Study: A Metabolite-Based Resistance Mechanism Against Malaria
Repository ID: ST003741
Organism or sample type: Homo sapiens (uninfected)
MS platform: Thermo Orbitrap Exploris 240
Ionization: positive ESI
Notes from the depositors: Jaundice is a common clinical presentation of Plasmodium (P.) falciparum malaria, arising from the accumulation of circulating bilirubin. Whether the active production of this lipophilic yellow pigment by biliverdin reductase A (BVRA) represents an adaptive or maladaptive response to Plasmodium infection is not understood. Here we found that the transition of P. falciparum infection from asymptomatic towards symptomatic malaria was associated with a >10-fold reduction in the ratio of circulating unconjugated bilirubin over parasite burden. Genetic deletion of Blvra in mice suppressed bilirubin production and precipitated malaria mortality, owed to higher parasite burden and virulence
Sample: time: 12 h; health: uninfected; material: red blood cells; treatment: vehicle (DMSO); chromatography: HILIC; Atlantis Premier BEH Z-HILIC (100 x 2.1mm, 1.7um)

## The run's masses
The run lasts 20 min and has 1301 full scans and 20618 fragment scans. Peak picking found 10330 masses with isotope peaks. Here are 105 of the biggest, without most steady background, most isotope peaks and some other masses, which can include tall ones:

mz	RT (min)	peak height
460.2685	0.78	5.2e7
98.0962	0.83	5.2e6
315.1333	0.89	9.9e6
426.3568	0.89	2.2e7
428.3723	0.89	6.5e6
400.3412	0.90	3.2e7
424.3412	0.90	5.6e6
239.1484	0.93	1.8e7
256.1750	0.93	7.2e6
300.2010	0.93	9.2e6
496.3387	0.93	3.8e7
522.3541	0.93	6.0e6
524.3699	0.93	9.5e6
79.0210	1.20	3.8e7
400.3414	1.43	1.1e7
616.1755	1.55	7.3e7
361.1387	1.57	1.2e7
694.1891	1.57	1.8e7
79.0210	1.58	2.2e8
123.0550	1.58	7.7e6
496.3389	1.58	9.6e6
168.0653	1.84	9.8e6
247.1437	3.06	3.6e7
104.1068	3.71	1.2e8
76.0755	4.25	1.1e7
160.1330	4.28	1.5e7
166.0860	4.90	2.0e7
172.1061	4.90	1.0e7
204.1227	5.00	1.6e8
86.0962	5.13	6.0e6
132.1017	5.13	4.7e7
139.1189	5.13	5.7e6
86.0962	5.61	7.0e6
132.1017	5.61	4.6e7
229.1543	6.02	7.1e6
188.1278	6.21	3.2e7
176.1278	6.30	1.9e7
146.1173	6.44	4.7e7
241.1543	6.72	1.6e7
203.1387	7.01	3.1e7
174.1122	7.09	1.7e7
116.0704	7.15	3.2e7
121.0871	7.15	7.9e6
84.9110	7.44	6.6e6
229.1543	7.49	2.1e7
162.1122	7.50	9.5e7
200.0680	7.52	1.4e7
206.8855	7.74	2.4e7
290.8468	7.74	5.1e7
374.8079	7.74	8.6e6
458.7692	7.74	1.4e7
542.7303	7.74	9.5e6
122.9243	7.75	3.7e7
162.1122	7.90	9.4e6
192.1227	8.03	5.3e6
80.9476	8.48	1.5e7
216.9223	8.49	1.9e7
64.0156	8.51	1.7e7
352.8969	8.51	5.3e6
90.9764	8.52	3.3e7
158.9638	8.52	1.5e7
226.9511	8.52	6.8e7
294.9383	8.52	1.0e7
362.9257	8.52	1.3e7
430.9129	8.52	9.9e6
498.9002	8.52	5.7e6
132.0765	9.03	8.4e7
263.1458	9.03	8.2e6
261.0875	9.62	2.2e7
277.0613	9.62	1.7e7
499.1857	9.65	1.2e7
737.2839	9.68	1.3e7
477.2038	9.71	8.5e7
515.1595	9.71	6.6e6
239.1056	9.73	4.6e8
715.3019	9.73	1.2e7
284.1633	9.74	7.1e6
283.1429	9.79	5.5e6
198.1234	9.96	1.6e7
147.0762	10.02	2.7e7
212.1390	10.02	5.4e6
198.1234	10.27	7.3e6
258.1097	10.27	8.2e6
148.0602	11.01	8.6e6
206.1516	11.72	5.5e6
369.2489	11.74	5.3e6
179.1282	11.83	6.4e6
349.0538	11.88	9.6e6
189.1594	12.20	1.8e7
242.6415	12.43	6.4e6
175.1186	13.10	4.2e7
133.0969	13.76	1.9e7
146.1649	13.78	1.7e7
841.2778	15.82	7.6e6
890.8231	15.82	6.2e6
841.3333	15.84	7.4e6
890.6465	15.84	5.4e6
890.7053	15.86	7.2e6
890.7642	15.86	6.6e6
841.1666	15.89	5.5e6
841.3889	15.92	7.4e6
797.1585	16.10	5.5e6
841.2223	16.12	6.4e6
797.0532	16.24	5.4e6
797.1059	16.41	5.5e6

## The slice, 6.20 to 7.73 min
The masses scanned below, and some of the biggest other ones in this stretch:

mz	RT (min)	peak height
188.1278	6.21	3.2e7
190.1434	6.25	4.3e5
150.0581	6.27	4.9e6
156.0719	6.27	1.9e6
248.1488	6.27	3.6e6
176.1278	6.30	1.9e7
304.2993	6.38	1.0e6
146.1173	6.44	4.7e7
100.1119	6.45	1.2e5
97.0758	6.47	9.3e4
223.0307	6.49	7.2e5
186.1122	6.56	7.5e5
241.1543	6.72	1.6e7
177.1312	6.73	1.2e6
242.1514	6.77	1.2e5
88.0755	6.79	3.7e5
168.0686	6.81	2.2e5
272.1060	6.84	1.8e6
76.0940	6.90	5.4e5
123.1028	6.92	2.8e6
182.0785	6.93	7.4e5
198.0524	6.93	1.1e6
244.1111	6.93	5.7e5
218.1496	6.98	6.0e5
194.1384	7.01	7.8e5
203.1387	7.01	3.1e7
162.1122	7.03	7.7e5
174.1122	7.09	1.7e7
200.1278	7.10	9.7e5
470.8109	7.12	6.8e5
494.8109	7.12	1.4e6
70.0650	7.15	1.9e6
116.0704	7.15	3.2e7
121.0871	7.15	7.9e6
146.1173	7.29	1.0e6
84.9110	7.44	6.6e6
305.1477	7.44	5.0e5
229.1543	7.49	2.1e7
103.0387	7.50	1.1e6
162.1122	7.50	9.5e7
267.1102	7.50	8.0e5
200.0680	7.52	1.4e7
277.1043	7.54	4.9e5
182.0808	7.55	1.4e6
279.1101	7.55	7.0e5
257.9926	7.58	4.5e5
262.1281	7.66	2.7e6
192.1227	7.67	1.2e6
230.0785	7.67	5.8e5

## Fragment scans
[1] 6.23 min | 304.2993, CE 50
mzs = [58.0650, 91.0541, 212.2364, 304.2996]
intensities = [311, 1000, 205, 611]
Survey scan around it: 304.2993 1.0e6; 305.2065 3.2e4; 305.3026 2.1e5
The ion is C21H38N+.
Peak assignments:
58.0650: C3H8N+
91.0541: C7H7+
212.2364: C14H30N+
304.2996: C21H38N+ precursor

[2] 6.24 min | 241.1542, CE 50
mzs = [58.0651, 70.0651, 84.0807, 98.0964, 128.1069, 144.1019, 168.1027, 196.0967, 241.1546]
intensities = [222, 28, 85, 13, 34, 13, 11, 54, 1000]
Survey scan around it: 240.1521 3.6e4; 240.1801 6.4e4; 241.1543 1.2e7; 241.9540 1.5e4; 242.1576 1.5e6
The ion is C12H21N2O3+.
Peak assignments:
58.0651: C3H8N+
70.0651: C4H8N+
84.0807: C5H10N+
98.0964: C6H12N+
128.1069: C7H14NO+
144.1019: C7H14NO2+
168.1027: C9H14NO2+
196.0967: C10H14NO3+
241.1546: C12H21N2O3+ precursor

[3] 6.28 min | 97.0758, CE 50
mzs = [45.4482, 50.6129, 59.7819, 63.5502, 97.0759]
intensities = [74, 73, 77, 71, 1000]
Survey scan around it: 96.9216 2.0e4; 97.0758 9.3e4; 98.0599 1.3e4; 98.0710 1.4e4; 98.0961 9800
The ion is C5H9N2+. This scan alone may not settle the call.

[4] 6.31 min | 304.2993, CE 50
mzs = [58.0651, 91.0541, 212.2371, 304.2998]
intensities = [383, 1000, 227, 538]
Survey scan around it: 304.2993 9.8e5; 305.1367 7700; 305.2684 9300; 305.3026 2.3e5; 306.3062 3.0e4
Benzododecinium, CCCCCCCCCCCC[N+](C)(C)Cc1ccccc1 or a close isomer (C21H38N, [M]+). Likely class: Benzene and substituted derivatives.
Peak assignments:
58.0651: C3H8N+
91.0541: C7H7+
212.2371: C14H30N+
304.2998: C21H38N+ precursor

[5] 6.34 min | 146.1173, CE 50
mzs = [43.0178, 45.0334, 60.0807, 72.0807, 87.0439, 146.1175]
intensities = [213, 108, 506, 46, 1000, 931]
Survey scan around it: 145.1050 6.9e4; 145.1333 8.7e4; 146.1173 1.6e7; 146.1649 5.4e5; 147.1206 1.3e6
The ion is C7H16NO2+.
Peak assignments:
43.0178: C2H3O+
45.0334: C2H5O+
60.0807: C3H10N+
72.0807: C4H10N+
87.0439: C4H7O2+
146.1175: C7H16NO2+ precursor

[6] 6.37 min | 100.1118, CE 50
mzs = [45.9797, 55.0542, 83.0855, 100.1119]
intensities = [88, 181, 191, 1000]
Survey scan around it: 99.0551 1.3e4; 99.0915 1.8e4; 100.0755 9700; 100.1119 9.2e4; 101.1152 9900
The ion is C6H14N+.
Peak assignments:
55.0542: C4H7+
83.0855: C6H11+
100.1119: C6H14N+ precursor

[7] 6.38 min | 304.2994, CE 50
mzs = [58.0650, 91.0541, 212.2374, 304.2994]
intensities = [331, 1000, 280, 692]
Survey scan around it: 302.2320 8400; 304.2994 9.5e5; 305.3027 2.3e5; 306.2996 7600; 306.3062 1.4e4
Benzododecinium, CCCCCCCCCCCC[N+](C)(C)Cc1ccccc1 or a close isomer (C21H38N, [M]+).
Peak assignments:
58.0650: C3H8N+
91.0541: C7H7+
212.2374: C14H30N+
304.2994: C21H38N+ precursor

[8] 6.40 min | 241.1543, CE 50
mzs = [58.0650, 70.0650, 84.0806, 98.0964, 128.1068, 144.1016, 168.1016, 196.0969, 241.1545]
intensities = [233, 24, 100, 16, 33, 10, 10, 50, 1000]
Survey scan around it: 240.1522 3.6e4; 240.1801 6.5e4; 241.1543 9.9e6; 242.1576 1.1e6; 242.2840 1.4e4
The ion is C12H21N2O3+.
Peak assignments:
58.0650: C3H8N+
70.0650: C4H8N+
84.0806: C5H10N+
98.0964: C6H12N+
128.1068: C7H14NO+
144.1016: C7H14NO2+
168.1016: C9H14NO2+
196.0969: C10H14NO3+
241.1545: C12H21N2O3+ precursor

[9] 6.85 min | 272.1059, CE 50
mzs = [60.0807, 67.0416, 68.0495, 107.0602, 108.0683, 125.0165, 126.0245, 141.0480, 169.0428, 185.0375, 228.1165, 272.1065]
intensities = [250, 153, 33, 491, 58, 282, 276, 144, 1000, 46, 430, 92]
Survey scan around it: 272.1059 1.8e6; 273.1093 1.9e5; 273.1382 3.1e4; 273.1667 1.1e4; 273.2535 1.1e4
The ion is C11H18N3O3S+.
Peak assignments:
60.0807: C3H10N+
107.0602: C6H7N2+
125.0165: C5H5N2S+
126.0245: C5H6N2S+•
141.0480: C6H9N2S+
169.0428: C7H9N2OS+
185.0375: C7H9N2O2S+
228.1165: C10H18N3OS+
272.1065: C11H18N3O3S+ precursor

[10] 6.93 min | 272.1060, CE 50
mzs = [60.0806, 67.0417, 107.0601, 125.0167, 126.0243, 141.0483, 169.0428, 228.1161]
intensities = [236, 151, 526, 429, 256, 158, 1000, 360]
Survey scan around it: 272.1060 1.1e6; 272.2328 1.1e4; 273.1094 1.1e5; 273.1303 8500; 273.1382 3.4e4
The ion is C11H18N3O3S+.
Peak assignments:
60.0806: C3H10N+
107.0601: C6H7N2+
125.0167: C5H5N2S+
126.0243: C5H6N2S+•
141.0483: C6H9N2S+
169.0428: C7H9N2OS+
228.1161: C10H18N3OS+

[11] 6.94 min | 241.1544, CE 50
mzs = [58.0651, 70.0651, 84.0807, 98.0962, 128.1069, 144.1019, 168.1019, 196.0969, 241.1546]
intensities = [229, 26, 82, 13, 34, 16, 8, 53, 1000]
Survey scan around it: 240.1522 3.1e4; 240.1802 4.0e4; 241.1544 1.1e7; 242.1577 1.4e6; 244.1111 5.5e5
The ion is C12H21N2O3+.
Peak assignments:
58.0651: C3H8N+
70.0651: C4H8N+
84.0807: C5H10N+
98.0962: C6H12N+
128.1069: C7H14NO+
144.1019: C7H14NO2+
196.0969: C10H14NO3+
241.1546: C12H21N2O3+ precursor

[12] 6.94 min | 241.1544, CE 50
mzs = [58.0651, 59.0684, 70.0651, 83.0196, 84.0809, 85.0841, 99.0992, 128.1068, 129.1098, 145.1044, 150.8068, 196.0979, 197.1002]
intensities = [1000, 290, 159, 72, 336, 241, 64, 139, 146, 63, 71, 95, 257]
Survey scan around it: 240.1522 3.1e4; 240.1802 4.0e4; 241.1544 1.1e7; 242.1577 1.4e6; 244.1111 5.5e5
The ion is C12H21N2O3+.
Possible structures for C12H17NO3 [M+NH4]+ (probability):
Ethamivan, CCN(CC)C(=O)c1ccc(O)c(OC)c1 (15%)
none of these (85%)
Peak assignments:
58.0651: C3H8N+
70.0651: C4H8N+
84.0809: C5H10N+
128.1068: C7H14NO+

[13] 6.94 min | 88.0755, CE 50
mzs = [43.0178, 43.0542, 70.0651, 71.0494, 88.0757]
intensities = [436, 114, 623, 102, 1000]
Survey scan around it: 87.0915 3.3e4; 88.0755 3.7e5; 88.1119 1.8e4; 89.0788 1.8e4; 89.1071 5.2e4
Ion C4H10NO+, likely [M+H]+ of C4H9NO; structure open.
Peak assignments:
43.0178: C2H3O+
43.0542: C3H7+
70.0651: C4H8N+
71.0494: C4H7O+
88.0757: C4H10NO+ precursor

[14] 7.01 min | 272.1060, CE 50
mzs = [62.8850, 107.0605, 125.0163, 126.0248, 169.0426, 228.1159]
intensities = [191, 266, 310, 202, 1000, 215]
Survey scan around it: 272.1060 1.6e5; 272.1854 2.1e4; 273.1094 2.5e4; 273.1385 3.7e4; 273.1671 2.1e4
The ion is C11H18N3O3S+.
Peak assignments:
107.0605: C6H7N2+
125.0163: C5H5N2S+
126.0248: C5H6N2S+•
169.0426: C7H9N2OS+
228.1159: C10H18N3OS+

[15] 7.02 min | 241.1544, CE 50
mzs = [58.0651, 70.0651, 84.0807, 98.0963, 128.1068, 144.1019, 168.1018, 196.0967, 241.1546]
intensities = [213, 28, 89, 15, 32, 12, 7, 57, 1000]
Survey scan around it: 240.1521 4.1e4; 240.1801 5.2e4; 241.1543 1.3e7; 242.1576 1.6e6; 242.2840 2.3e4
The ion is C12H21N2O3+.
Peak assignments:
58.0651: C3H8N+
70.0651: C4H8N+
84.0807: C5H10N+
98.0963: C6H12N+
128.1068: C7H14NO+
144.1019: C7H14NO2+
196.0967: C10H14NO3+
241.1546: C12H21N2O3+ precursor

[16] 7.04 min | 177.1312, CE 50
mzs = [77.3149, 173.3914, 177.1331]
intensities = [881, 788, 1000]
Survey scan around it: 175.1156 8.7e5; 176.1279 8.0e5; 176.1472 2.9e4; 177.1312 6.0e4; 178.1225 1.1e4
Best ion formula, uncertain: C8H18NO3+. What was isolated is the M+1 isotope of that ion.

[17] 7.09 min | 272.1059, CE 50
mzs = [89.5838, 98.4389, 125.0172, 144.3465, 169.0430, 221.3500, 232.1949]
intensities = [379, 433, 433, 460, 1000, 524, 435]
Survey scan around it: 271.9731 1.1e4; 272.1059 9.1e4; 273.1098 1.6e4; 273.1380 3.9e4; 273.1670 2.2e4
Best ion formula, uncertain: C11H18N3O3S+. Some main peaks are unassigned, so the spectrum may be mixed.

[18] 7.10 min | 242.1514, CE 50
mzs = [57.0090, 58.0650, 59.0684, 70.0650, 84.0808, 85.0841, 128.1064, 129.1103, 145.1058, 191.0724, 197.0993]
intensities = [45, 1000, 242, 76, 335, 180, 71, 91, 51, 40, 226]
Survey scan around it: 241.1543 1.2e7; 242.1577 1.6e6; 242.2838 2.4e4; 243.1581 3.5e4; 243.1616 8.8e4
Low-mass fragments fit 128.1064 C7H14NO+, 84.0808 C5H10N+, 70.0650 C4H8N+, 58.0650 C3H8N+. Formula: undetermined. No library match. The spectrum may be mixed.

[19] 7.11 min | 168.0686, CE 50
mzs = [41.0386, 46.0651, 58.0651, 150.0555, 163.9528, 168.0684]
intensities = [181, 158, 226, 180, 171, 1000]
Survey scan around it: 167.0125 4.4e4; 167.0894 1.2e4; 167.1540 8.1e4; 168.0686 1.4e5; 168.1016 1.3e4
Best ion formula, uncertain: C5H14NO3S+.
Peak assignments:
41.0386: C3H5+
46.0651: C2H8N+
58.0651: C3H8N+
168.0684: C5H14NO3S+ precursor

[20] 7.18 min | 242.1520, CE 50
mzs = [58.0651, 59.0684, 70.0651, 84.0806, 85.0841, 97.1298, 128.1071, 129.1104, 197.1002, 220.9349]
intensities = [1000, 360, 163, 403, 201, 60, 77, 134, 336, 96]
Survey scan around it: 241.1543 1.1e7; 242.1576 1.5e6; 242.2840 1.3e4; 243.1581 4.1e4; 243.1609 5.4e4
Low-mass fragments fit 128.1071 C7H14NO+, 84.0806 C5H10N+, 70.0651 C4H8N+, 58.0651 C3H8N+. Formula: undetermined. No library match. The spectrum may be mixed.

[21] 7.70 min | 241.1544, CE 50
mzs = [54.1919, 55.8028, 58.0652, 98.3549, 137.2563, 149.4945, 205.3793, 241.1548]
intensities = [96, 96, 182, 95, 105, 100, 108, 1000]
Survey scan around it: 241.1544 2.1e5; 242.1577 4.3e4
The ion is C12H21N2O3+. This scan alone may not settle the call.

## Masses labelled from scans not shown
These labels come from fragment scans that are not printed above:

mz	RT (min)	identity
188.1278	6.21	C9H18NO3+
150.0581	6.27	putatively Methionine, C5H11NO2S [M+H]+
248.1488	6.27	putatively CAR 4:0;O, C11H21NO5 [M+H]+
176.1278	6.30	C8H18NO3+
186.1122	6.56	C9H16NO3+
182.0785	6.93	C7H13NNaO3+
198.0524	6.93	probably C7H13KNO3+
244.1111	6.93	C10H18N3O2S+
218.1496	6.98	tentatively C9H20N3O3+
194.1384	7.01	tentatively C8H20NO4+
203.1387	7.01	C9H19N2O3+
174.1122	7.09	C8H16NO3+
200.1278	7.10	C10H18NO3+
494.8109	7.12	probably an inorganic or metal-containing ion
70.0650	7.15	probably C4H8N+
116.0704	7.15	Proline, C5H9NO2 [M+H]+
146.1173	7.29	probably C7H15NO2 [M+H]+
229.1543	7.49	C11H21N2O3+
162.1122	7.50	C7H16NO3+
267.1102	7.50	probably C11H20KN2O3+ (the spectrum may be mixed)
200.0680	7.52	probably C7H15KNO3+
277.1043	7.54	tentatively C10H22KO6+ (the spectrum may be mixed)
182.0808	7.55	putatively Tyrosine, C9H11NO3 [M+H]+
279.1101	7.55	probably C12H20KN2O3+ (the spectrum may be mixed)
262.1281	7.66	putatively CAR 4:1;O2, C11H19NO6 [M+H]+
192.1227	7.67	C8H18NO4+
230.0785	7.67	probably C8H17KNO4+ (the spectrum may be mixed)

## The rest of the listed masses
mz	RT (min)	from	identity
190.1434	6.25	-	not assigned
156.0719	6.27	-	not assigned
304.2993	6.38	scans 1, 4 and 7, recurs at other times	Benzododecinium or an isomer, C21H38N [M]+, usually a lab contaminant (perhaps background, or a peak's tail)
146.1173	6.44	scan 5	C7H16NO2+
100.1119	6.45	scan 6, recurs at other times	C6H14N+ (perhaps background, or a peak's tail)
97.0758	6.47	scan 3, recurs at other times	probably C5H9N2+ (perhaps background, or a peak's tail)
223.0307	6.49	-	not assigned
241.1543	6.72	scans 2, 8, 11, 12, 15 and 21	C12H21N2O3+
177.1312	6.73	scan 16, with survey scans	probably an isotope peak of 176.1278
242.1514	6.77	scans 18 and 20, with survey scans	probably an isotope peak of 241.1543
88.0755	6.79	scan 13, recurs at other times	probably C4H9NO [M+H]+ (perhaps background, or a peak's tail)
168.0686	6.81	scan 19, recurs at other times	tentatively C5H14NO3S+ (perhaps background, or a peak's tail)
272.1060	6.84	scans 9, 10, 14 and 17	C11H18N3O3S+
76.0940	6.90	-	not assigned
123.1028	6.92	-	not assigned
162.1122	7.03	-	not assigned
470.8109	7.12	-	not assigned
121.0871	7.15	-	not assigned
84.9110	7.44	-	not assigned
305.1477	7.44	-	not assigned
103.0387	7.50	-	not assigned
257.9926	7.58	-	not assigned